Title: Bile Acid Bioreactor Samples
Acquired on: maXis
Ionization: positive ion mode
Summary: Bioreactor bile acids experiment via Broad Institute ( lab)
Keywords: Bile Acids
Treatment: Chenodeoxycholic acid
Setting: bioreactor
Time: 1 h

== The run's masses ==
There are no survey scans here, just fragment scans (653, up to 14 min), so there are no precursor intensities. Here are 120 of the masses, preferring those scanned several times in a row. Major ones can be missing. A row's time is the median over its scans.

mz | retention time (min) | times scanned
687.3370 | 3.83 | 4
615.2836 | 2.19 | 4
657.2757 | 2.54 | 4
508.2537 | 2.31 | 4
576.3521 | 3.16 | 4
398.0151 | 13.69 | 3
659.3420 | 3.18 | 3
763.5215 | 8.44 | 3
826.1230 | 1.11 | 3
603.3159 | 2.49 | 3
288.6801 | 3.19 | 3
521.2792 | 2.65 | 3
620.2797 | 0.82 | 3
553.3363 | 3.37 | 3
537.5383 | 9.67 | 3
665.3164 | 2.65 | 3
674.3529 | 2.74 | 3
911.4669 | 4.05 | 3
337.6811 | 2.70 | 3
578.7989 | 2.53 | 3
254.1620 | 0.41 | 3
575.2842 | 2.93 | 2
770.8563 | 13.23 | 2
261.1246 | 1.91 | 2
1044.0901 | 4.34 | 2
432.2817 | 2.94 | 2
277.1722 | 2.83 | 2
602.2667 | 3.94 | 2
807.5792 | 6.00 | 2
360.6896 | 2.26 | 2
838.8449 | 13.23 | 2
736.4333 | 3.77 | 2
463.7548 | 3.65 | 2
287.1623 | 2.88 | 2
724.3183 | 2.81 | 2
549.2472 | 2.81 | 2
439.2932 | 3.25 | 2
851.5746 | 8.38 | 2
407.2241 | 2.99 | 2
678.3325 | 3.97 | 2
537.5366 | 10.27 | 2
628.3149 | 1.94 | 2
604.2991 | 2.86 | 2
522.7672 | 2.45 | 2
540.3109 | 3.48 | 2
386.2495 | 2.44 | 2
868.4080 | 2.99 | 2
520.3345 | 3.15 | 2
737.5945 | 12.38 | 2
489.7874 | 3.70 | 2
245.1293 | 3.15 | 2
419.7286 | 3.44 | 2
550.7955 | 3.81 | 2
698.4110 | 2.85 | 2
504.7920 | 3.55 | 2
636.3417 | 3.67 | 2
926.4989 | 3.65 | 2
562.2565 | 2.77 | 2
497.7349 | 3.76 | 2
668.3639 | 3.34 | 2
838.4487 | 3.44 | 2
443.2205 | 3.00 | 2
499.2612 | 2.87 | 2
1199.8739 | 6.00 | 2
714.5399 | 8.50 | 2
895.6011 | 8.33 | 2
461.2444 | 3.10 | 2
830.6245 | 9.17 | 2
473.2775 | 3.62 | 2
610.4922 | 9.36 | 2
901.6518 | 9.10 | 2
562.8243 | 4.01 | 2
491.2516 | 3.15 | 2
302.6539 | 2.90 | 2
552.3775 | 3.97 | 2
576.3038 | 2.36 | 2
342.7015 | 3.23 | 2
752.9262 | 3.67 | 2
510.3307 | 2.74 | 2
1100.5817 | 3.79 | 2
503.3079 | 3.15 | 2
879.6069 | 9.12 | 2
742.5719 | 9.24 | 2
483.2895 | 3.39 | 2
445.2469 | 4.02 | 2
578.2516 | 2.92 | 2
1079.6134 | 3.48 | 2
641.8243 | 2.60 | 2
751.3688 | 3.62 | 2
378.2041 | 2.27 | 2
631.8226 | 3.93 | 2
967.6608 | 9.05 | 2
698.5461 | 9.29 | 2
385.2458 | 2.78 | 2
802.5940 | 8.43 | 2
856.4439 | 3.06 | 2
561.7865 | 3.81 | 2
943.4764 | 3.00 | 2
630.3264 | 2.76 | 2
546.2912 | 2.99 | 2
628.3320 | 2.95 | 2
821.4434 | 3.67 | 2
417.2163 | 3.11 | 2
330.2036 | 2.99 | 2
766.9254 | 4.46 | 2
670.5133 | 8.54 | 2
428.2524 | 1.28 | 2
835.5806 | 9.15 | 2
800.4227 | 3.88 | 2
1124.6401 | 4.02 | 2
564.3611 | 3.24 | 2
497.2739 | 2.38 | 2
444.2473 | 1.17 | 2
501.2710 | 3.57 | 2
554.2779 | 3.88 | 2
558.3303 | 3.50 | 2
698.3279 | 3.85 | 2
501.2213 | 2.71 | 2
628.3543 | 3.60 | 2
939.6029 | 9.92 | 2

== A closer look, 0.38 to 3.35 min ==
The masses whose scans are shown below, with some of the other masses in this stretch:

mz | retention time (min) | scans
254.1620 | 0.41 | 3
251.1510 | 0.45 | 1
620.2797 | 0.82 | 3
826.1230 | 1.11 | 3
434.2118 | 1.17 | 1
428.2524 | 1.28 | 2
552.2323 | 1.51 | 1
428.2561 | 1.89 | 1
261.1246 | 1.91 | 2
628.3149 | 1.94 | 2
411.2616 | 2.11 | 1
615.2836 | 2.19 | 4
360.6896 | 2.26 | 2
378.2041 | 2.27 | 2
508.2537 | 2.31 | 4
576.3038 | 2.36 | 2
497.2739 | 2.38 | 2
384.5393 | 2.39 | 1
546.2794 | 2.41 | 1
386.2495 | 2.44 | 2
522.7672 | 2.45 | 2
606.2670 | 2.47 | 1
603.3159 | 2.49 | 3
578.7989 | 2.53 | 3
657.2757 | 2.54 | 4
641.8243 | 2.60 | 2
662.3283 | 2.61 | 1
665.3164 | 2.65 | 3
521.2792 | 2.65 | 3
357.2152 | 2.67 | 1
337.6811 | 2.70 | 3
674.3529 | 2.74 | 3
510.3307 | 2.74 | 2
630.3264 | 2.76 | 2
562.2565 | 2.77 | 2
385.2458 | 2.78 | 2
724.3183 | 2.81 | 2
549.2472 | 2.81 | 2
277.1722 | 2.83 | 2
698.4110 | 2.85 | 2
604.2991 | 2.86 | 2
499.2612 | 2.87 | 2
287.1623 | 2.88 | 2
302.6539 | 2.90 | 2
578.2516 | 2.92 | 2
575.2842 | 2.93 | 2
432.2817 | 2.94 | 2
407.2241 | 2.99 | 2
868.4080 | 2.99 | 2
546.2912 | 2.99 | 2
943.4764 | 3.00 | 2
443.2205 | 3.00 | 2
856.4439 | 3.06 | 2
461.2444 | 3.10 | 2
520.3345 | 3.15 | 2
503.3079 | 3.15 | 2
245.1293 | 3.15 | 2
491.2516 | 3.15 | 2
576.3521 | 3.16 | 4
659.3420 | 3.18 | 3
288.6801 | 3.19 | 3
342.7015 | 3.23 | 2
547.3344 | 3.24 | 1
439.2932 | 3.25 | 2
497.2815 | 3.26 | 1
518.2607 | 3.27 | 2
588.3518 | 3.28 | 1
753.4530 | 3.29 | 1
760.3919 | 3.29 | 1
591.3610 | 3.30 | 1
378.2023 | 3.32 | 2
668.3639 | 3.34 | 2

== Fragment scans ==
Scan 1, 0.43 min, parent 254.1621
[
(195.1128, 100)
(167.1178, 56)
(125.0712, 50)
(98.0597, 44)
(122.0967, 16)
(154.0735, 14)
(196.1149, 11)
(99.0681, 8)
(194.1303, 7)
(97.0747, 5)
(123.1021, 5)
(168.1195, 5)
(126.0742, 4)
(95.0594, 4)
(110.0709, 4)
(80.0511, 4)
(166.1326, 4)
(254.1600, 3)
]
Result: [M+H]+ of C11H19N5O2; a weak lead is Verpacamide A, NC(N)=NCCCC1NC(=O)C2CCCN2C1=O or something close to it. Likely class: Carboxylic acids and derivatives.
Assigned peaks:
97.0747 C5H9N2+
98.0597 C5H8NO+
122.0967 C8H12N+
125.0712 C6H9N2O+
167.1178 C9H15N2O+
194.1303 C10H16N3O+
195.1128 C10H15N2O2+
254.1600 C11H20N5O2+ precursor

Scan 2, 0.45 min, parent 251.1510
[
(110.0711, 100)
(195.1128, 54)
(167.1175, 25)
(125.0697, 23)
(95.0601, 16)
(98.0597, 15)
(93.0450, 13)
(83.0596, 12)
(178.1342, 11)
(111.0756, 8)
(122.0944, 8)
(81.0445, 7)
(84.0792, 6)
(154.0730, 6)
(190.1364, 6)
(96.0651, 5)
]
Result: Likely formula C12H18N4O2 ([M+H]+, ion C12H19N4O2+).
Assigned peaks:
81.0445 C4H5N2+
83.0596 C4H7N2+
84.0792 C5H10N+
93.0450 C5H5N2+
95.0601 C5H7N2+
98.0597 C5H8NO+
110.0711 C5H8N3+
125.0697 C6H9N2O+
167.1175 C9H15N2O+
178.1342 C10H16N3+
195.1128 C10H15N2O2+
Possible structures for C12H18N4O2 [M+H]+ (probability):
Cyclo(histidyl-leucyl), CC(C)CC1NC(=O)C(Cc2cnc[nH]2)NC1=O, p=0.44
not listed, p=0.56

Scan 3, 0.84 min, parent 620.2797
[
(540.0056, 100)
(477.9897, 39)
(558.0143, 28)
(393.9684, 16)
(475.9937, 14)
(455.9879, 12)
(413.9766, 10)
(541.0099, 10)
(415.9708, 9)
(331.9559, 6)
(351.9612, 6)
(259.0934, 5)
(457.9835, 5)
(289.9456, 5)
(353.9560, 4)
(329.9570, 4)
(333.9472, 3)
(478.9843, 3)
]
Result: Ion formula probably C25H42N5O13+. A better scan would help confirm this. Some main peaks are unassigned, so the spectrum may be mixed.

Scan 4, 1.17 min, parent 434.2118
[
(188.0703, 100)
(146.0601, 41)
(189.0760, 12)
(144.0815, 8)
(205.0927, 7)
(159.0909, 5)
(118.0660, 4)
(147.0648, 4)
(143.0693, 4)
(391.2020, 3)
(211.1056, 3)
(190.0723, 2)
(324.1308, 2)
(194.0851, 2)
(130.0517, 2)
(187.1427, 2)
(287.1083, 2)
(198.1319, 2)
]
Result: Likely formula C22H31N3O4S ([M+H]+, ion C22H32N3O4S+).
Assigned peaks:
118.0660 C8H8N+
143.0693 C7H11O3+
144.0815 C10H10N+
146.0601 C9H8NO+
159.0909 C10H11N2+
188.0703 C11H10NO2+

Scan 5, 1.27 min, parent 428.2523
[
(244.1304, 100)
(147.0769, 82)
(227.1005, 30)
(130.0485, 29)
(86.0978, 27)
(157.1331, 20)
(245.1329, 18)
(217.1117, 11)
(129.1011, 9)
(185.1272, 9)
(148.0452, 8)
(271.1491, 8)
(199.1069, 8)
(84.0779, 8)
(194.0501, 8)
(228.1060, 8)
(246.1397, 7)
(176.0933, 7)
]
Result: Likely formula C19H33N5O6 ([M+H]+, ion C19H34N5O6+). Likely class: Polypeptides. A better scan would help confirm this.
Assigned peaks:
86.0978 C5H12N+
129.1011 C6H13N2O+
147.0769 C5H11N2O3+
157.1331 C8H17N2O+
185.1272 C9H17N2O2+
199.1069 C9H15N2O3+
244.1304 C10H18N3O4+
Possible structures for C19H33N5O6 [M+H]+ (probability):
CCC(C)C(NC(=O)C(C)N)C(=O)N1CCCC1C(=O)NC(CCC(N)=O)C(=O)O (in silico), p=0.12
CC(C)CC(NC(=O)C(C)N)C(=O)N1CCCC1C(=O)NC(CCC(N)=O)C(=O)O (in silico), p=0.08
not listed, p=0.80

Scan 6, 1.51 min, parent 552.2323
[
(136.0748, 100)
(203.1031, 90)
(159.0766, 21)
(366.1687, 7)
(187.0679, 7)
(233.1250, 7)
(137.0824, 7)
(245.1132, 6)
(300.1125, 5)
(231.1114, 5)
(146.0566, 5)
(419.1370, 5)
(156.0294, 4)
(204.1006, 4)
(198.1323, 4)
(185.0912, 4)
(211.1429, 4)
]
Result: [M+H]+ of C24H33N5O10; a weak lead is CC(NC(=O)C(N)CC(=O)O)C(=O)NC(Cc1ccc(O)cc1)C(=O)N1CCCC1C(=O)NC(CO)C(=O)O or something close to it. Likely class: Polypeptides.
Assigned peaks:
136.0748 C8H10NO+
146.0566 C4H8N3O3+
159.0766 C6H11N2O3+
185.0912 C8H13N2O3+
203.1031 C8H15N2O4+
204.1006 C12H14NO2+
211.1429 C11H19N2O2+
233.1250 C8H17N4O4+
245.1132 C10H17N2O5+
Possible structures for C24H33N5O10 [M+H]+ (probability):
CC(NC(=O)C(N)CC(=O)O)C(=O)NC(Cc1ccc(O)cc1)C(=O)N1CCCC1C(=O)NC(CO)C(=O)O, p=0.24
NCC(=O)NC(CCC(=O)O)C(=O)NC(Cc1ccc(O)cc1)C(=O)N1CCCC1C(=O)NC(CO)C(=O)O (in silico), p=0.03
not listed, p=0.73

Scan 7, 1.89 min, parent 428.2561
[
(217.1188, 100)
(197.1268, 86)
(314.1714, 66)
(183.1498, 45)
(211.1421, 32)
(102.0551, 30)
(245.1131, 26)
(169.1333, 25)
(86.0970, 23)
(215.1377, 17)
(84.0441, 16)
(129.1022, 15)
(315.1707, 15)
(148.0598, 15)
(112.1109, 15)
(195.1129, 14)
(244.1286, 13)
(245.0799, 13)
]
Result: Ranked ion formulas (unconfirmed): C24H34N3O4+ 0.11. Low-mass fragments fit 112.1109 C7H14N+, 102.0551 C4H8NO2+, 86.0970 C5H12N+. Possible markers: 86.0970 (leucine or isoleucine immonium).

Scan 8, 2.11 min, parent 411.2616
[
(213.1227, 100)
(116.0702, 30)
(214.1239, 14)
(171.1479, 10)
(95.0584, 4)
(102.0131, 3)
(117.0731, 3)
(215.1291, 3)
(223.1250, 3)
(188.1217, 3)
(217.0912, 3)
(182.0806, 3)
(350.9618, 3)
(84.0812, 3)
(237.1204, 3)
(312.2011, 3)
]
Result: [M+H]+ of C20H34N4O5; probably CC(C)C(N)C(=O)NC(C(=O)N1CCCC1C(=O)N1CCCC1C(=O)O)C(C)C or a near isomer. Likely class: Polypeptides.
Assigned peaks:
116.0702 C5H10NO2+
171.1479 C9H19N2O+
213.1227 C10H17N2O3+

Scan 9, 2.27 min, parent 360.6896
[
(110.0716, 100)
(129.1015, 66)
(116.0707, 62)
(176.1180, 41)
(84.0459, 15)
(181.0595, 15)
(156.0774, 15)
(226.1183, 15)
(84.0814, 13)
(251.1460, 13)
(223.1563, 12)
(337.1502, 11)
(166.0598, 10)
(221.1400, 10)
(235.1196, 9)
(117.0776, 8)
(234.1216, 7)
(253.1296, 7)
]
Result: Low-mass fragments fit 116.0707 C5H10NO2+, 84.0814 C5H10N+, 84.0459 C4H6NO+. Possible markers: 84.0459 (glutamate or glutamine fragment).

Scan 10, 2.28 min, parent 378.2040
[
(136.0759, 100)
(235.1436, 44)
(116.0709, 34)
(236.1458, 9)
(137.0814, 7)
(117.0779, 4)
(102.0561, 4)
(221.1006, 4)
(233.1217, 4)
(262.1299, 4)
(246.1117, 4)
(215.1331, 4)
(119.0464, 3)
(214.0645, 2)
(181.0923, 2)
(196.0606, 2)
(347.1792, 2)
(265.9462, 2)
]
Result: [M+H]+ of C19H27N3O5; probably Tyr-Val-Pro, CC(C)C(NC(=O)C(N)Cc1ccc(O)cc1)C(=O)N1CCCC1C(=O)O or a near isomer. Likely class: Carboxylic acids and derivatives.
Assigned peaks:
102.0561 C4H8NO2+
116.0709 C5H10NO2+
136.0759 C8H10NO+
235.1436 C13H19N2O2+

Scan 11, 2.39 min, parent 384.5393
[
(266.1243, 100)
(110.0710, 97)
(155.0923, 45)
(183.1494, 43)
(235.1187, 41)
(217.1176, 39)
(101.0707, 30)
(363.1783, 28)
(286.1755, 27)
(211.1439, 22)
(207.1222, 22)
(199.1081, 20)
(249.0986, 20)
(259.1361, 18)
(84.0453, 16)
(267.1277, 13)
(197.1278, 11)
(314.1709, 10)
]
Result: Low-mass fragments fit 101.0707 C4H9N2O+, 84.0453 C4H6NO+. Possible markers: 84.0453 (glutamate or glutamine fragment).

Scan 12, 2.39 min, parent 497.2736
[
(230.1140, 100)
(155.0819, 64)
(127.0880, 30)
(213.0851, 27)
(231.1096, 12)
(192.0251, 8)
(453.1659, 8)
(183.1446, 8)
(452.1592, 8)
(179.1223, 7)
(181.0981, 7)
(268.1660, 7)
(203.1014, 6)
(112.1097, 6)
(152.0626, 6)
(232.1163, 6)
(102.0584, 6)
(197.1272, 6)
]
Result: Ion formula probably C22H37N6O7+.
Assigned peaks:
127.0880 C6H11N2O+
155.0819 C7H11N2O2+
181.0981 C9H13N2O2+
192.0251 C4H6N3O6+
197.1272 C10H17N2O2+
203.1014 C8H15N2O4+
230.1140 C9H16N3O4+
231.1096 C8H15N4O4+
268.1660 C13H22N3O3+
Possible structures for C22H36N6O7 [M+H]+ (probability):
CCC(C)C(NC(=O)C1CCCN1C(=O)CN)C(=O)N1CCCC1C(=O)NC(CC(N)=O)C(=O)O, p=0.21
CCC(C)C(NC(=O)CNC(=O)C1CCCN1)C(=O)N1CCCC1C(=O)NC(CC(N)=O)C(=O)O (in silico), p=0.03
CCC(C)C(NC(=O)C1CCCN1C(=O)CN)C(=O)NC(CC(N)=O)C(=O)N1CCCC1C(=O)O (in silico), p=0.03
not listed, p=0.73

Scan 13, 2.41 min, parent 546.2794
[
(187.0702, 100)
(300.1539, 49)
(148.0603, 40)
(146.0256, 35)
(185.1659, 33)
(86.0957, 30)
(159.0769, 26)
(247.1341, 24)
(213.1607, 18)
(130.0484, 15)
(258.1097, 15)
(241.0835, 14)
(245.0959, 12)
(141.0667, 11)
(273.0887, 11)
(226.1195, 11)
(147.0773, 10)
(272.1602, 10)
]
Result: Likely formula C23H39N5O10 ([M+H]+, ion C23H40N5O10+).
Assigned peaks:
86.0957 C5H12N+
141.0667 C6H9N2O2+
147.0773 C5H11N2O3+
159.0769 C6H11N2O3+
185.1659 C10H21N2O+
187.0702 C7H11N2O4+
213.1607 C11H21N2O2+
226.1195 C10H16N3O3+
247.1341 C15H19O3+
272.1602 C12H22N3O4+

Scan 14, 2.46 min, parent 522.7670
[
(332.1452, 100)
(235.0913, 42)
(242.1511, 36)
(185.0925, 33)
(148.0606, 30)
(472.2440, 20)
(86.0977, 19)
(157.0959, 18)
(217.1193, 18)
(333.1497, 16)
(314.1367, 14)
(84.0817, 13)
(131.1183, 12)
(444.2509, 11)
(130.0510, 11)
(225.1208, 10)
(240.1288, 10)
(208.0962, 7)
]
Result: Low-mass fragments fit 86.0977 C5H12N+, 84.0817 C5H10N+. Possible markers: 86.0977 (leucine or isoleucine immonium).

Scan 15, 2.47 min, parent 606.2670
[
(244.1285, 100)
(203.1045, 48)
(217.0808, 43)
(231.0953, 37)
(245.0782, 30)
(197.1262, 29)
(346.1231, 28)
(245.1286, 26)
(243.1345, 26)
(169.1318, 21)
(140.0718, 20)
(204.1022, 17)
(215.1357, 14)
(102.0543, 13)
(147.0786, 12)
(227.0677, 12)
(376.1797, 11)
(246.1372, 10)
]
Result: Likely formula C24H39N5O13 ([M+H]+, ion C24H40N5O13+). A better scan would help confirm this.
Assigned peaks:
102.0543 C4H8NO2+
140.0718 C7H10NO2+
204.1022 C12H14NO2+
217.0808 C8H13N2O5+
243.1345 C11H19N2O4+
244.1285 C10H18N3O4+
245.1286 C14H17N2O2+
246.1372 C12H16N5O+

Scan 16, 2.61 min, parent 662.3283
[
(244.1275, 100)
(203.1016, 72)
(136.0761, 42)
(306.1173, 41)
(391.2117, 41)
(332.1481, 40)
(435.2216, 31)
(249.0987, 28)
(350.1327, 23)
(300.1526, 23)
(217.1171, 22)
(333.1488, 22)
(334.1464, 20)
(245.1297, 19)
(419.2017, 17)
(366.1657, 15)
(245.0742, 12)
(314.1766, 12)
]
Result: Likely formula C29H43N9O9 ([M+H]+, ion C29H44N9O9+). Likely class: Polypeptides. A better scan would help confirm this.
Assigned peaks:
136.0761 C8H10NO+
Possible structures for C29H43N9O9 [M+H]+ (probability):
CC(C)CC(NC(=O)CNC(=O)C(Cc1cnc[nH]1)NC(=O)C1CCC(=O)N1)C(=O)N1CCCC1C(=O)NC(CCC(N)=O)C(=O)O (in silico), p=0.11
CCC(C)C(NC(=O)CNC(=O)C(Cc1cnc[nH]1)NC(=O)C1CCC(=O)N1)C(=O)N1CCCC1C(=O)NC(CCC(N)=O)C(=O)O (in silico), p=0.08
not listed, p=0.81

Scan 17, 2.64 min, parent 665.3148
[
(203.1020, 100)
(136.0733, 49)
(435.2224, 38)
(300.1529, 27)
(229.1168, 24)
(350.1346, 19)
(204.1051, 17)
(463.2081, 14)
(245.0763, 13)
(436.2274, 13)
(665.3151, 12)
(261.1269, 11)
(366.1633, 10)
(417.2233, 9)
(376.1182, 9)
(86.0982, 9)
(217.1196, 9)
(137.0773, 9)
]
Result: Likely formula C30H44N6O11 ([M+H]+, ion C30H45N6O11+).
Assigned peaks:
86.0982 C5H12N+
261.1269 C19H17O+
665.3151 C30H45N6O11+ precursor

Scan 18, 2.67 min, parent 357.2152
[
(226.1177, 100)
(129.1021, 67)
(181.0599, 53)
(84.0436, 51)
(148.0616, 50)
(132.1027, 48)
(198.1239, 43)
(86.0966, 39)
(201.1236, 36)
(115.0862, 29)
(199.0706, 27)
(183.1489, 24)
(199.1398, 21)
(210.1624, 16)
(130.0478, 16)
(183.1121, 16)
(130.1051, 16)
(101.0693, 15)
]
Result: Ion formula probably C16H29N4O5+.
Assigned peaks:
84.0436 C4H6NO+
86.0966 C5H12N+
101.0693 C4H9N2O+
115.0862 C5H11N2O+
129.1021 C6H13N2O+
132.1027 C6H14NO2+
148.0616 C5H10NO4+
181.0599 C8H9N2O3+
183.1121 C9H15N2O2+
183.1489 C10H19N2O+
198.1239 C9H16N3O2+
199.0706 C8H11N2O4+
201.1236 C9H17N2O3+
226.1177 C10H16N3O3+

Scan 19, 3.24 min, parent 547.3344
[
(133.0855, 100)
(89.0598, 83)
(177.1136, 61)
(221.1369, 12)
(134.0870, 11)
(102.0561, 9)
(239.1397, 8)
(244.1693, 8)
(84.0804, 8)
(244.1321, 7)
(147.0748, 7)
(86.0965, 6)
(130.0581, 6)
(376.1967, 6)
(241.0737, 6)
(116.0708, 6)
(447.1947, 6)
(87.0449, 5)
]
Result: [M+H]+ of C24H50O13, probably dodecaethylene glycol, OCCOCCOCCOCCOCCOCCOCCOCCOCCOCCOCCOCCO. Likely class: Organooxygen compounds.
Assigned peaks:
87.0449 C4H7O2+
89.0598 C4H9O2+
133.0855 C6H13O3+
177.1136 C8H17O4+
221.1369 C10H21O5+
Possible structures for C24H50O13 [M+H]+ (probability):
dodecaethylene glycol, OCCOCCOCCOCCOCCOCCOCCOCCOCCOCCOCCOCCO, p=0.83
OCCOCCOCCOCCOCCOCCCCOCCOCCOCCOCCOCCOO, p=0.06
COC(COCCOCCOCCOCCOCCOCCOCCOCCOCCOCCO)OC, p=0.03
not listed, p=0.08

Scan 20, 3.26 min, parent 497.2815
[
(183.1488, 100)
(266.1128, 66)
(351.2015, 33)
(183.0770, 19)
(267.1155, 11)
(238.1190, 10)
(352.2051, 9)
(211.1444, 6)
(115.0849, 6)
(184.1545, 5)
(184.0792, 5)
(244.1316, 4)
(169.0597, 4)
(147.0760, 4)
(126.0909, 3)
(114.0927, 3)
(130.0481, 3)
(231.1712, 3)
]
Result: Likely formula C23H37N5O7 ([M+H]+, ion C23H38N5O7+). Likely class: Polypeptides. The selected precursor is its M+1 isotope peak.

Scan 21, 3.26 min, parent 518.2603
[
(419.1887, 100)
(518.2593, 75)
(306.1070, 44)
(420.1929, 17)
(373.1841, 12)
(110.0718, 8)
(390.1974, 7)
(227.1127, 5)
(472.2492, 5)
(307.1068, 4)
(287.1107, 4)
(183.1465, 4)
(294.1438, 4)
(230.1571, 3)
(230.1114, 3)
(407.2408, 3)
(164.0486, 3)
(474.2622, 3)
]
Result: Likely formula C23H37N5O7 ([M+Na]+, ion C23H37N5NaO7+).
Assigned peaks:
110.0718 C5H8N3+
472.2492 C22H35N5NaO5+
518.2593 C23H37N5NaO7+ precursor

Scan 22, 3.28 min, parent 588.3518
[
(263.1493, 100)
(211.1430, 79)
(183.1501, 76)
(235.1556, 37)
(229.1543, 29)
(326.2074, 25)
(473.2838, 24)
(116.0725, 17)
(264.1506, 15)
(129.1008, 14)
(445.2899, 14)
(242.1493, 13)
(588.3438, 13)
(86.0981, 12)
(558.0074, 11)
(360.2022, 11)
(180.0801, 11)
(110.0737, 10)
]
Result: Low-mass fragments fit 86.0981 C5H12N+.

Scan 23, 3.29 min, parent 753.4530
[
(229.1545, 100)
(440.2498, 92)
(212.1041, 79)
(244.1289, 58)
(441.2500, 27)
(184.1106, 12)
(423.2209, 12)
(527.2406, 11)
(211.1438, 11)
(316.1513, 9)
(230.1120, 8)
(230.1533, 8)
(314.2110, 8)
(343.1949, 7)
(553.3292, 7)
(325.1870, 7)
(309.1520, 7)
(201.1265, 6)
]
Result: Likely formula C35H60N8O10 ([M+H]+, ion C35H61N8O10+).
Assigned peaks:
184.1106 C13H14N+
201.1265 C14H17O+
212.1041 C9H14N3O3+
230.1533 C15H20NO+

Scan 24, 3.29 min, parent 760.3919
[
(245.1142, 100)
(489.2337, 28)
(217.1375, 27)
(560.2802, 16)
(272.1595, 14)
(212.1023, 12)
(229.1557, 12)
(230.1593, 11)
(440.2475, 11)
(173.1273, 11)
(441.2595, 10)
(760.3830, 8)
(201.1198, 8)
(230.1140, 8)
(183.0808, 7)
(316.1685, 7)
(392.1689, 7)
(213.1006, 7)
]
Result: Likely formula C36H53N7O11 ([M+H]+, ion C36H54N7O11+). A better scan would help confirm this.
Assigned peaks:
173.1273 C8H17N2O2+
183.0808 C13H11O+
212.1023 C9H14N3O3+
229.1557 C11H21N2O3+
230.1593 C9H20N5O2+
760.3830 C36H54N7O11+ precursor

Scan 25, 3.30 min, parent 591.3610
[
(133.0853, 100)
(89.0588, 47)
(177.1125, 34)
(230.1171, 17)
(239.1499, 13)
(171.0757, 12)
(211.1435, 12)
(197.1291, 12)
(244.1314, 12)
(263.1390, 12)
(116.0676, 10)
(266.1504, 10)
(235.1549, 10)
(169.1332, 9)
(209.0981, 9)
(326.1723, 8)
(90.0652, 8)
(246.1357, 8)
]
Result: [M+H]+ of C26H54O14, probably HO-PEG13-OH, OCCOCCOCCOCCOCCOCCOCCOCCOCCOCCOCCOCCOCCO. Likely class: Organooxygen compounds.
Assigned peaks:
89.0588 C4H9O2+
133.0853 C6H13O3+
177.1125 C8H17O4+
209.0981 C15H13O+
235.1549 C11H23O5+
239.1499 C10H23O6+
Possible structures for C26H54O14 [M+H]+ (probability):
HO-PEG13-OH, OCCOCCOCCOCCOCCOCCOCCOCCOCCOCCOCCOCCOCCO, p=0.83
not listed, p=0.17

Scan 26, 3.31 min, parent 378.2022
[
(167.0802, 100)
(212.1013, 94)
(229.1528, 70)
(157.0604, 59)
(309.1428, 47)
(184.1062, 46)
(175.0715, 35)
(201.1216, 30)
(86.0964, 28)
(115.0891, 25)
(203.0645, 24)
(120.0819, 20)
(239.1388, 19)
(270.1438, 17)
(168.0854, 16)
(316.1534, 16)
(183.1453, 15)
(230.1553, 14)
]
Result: Reads as magnesium adduct ion (MgC18H30N2O5+).

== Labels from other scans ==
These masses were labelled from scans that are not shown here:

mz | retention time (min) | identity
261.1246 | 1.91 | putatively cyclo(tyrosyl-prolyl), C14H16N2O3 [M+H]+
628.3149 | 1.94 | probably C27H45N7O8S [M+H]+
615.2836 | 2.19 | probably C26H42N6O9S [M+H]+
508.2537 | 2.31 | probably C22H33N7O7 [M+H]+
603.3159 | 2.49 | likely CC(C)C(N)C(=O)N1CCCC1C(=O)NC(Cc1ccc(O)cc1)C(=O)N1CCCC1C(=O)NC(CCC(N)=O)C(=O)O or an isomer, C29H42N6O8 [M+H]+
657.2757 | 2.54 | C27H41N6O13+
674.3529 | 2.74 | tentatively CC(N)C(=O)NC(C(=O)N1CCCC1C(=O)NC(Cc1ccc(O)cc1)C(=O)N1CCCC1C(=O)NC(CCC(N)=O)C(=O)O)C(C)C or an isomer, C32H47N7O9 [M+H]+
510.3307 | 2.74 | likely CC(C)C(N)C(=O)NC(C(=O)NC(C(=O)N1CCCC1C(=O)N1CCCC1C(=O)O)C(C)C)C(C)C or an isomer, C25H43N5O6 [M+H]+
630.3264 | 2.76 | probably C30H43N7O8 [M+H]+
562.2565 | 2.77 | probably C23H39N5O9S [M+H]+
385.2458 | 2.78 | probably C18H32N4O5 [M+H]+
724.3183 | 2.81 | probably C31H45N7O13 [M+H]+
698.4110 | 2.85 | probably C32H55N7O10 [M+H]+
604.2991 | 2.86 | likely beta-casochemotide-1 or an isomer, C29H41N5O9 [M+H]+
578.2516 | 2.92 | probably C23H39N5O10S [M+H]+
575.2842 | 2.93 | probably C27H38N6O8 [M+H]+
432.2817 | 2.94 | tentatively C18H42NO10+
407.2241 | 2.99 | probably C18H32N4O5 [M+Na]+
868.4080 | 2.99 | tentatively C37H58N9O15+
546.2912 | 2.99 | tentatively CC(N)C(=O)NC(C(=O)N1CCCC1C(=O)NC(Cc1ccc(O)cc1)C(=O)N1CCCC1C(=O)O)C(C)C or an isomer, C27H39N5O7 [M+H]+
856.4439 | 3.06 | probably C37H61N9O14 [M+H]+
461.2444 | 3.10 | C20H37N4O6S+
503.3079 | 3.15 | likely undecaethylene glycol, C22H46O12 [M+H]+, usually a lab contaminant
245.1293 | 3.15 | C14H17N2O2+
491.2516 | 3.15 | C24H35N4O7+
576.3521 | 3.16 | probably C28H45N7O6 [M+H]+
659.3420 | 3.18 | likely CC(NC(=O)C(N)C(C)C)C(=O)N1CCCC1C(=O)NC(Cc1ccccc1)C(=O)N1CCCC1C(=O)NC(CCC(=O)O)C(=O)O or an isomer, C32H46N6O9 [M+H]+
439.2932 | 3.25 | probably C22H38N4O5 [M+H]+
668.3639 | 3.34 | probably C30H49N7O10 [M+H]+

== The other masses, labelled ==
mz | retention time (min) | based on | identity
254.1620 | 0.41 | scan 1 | tentatively Verpacamide A or an isomer, C11H19N5O2 [M+H]+
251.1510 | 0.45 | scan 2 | probably C12H18N4O2 [M+H]+
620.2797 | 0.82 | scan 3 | tentatively C25H42N5O13+ (the spectrum may be mixed)
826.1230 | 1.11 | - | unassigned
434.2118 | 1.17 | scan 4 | probably C22H31N3O4S [M+H]+
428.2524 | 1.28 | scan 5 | probably C19H33N5O6 [M+H]+
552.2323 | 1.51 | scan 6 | tentatively CC(NC(=O)C(N)CC(=O)O)C(=O)NC(Cc1ccc(O)cc1)C(=O)N1CCCC1C(=O)NC(CO)C(=O)O or an isomer, C24H33N5O10 [M+H]+
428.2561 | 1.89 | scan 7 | unassigned
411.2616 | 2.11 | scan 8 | likely CC(C)C(N)C(=O)NC(C(=O)N1CCCC1C(=O)N1CCCC1C(=O)O)C(C)C or an isomer, C20H34N4O5 [M+H]+
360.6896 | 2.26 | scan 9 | unassigned
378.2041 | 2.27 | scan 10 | likely Tyr-Val-Pro or an isomer, C19H27N3O5 [M+H]+
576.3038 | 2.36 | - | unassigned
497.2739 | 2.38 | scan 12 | tentatively C22H37N6O7+
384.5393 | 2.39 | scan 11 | unassigned
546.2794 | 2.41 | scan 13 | probably C23H39N5O10 [M+H]+
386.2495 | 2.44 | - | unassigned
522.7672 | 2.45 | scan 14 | unassigned
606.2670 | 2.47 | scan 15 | probably C24H39N5O13 [M+H]+
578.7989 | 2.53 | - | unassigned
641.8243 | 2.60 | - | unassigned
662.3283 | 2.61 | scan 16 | probably C29H43N9O9 [M+H]+
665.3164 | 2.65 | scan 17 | probably C30H44N6O11 [M+H]+
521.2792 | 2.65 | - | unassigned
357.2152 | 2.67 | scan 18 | tentatively C16H29N4O5+
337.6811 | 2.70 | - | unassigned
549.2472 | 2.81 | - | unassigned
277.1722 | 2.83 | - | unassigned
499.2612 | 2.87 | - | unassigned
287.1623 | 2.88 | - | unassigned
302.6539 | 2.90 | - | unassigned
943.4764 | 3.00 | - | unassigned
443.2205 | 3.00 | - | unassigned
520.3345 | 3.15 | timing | probably [M+NH4]+ of the molecule that gives 503.3079 (likely undecaethylene glycol), usually a lab contaminant
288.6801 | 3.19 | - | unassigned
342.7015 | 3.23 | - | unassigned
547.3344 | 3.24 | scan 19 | likely dodecaethylene glycol, C24H50O13 [M+H]+, usually a lab contaminant
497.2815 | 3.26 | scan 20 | perhaps an isotope peak of C23H38N5O7+
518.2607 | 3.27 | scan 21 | probably C23H37N5O7 [M+Na]+
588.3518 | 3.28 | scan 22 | unassigned
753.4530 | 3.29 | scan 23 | probably C35H60N8O10 [M+H]+
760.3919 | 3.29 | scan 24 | probably C36H53N7O11 [M+H]+
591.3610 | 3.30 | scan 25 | likely HO-PEG13-OH, C26H54O14 [M+H]+, usually a lab contaminant
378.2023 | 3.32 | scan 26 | probably a magnesium adduct ion

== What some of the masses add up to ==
- At 3.15 min, 2 masses probably come from one molecule, likely undecaethylene glycol (C22H46O12), usually a lab contaminant: 503.3079 [M+H]+ and 520.3345 [M+NH4]+.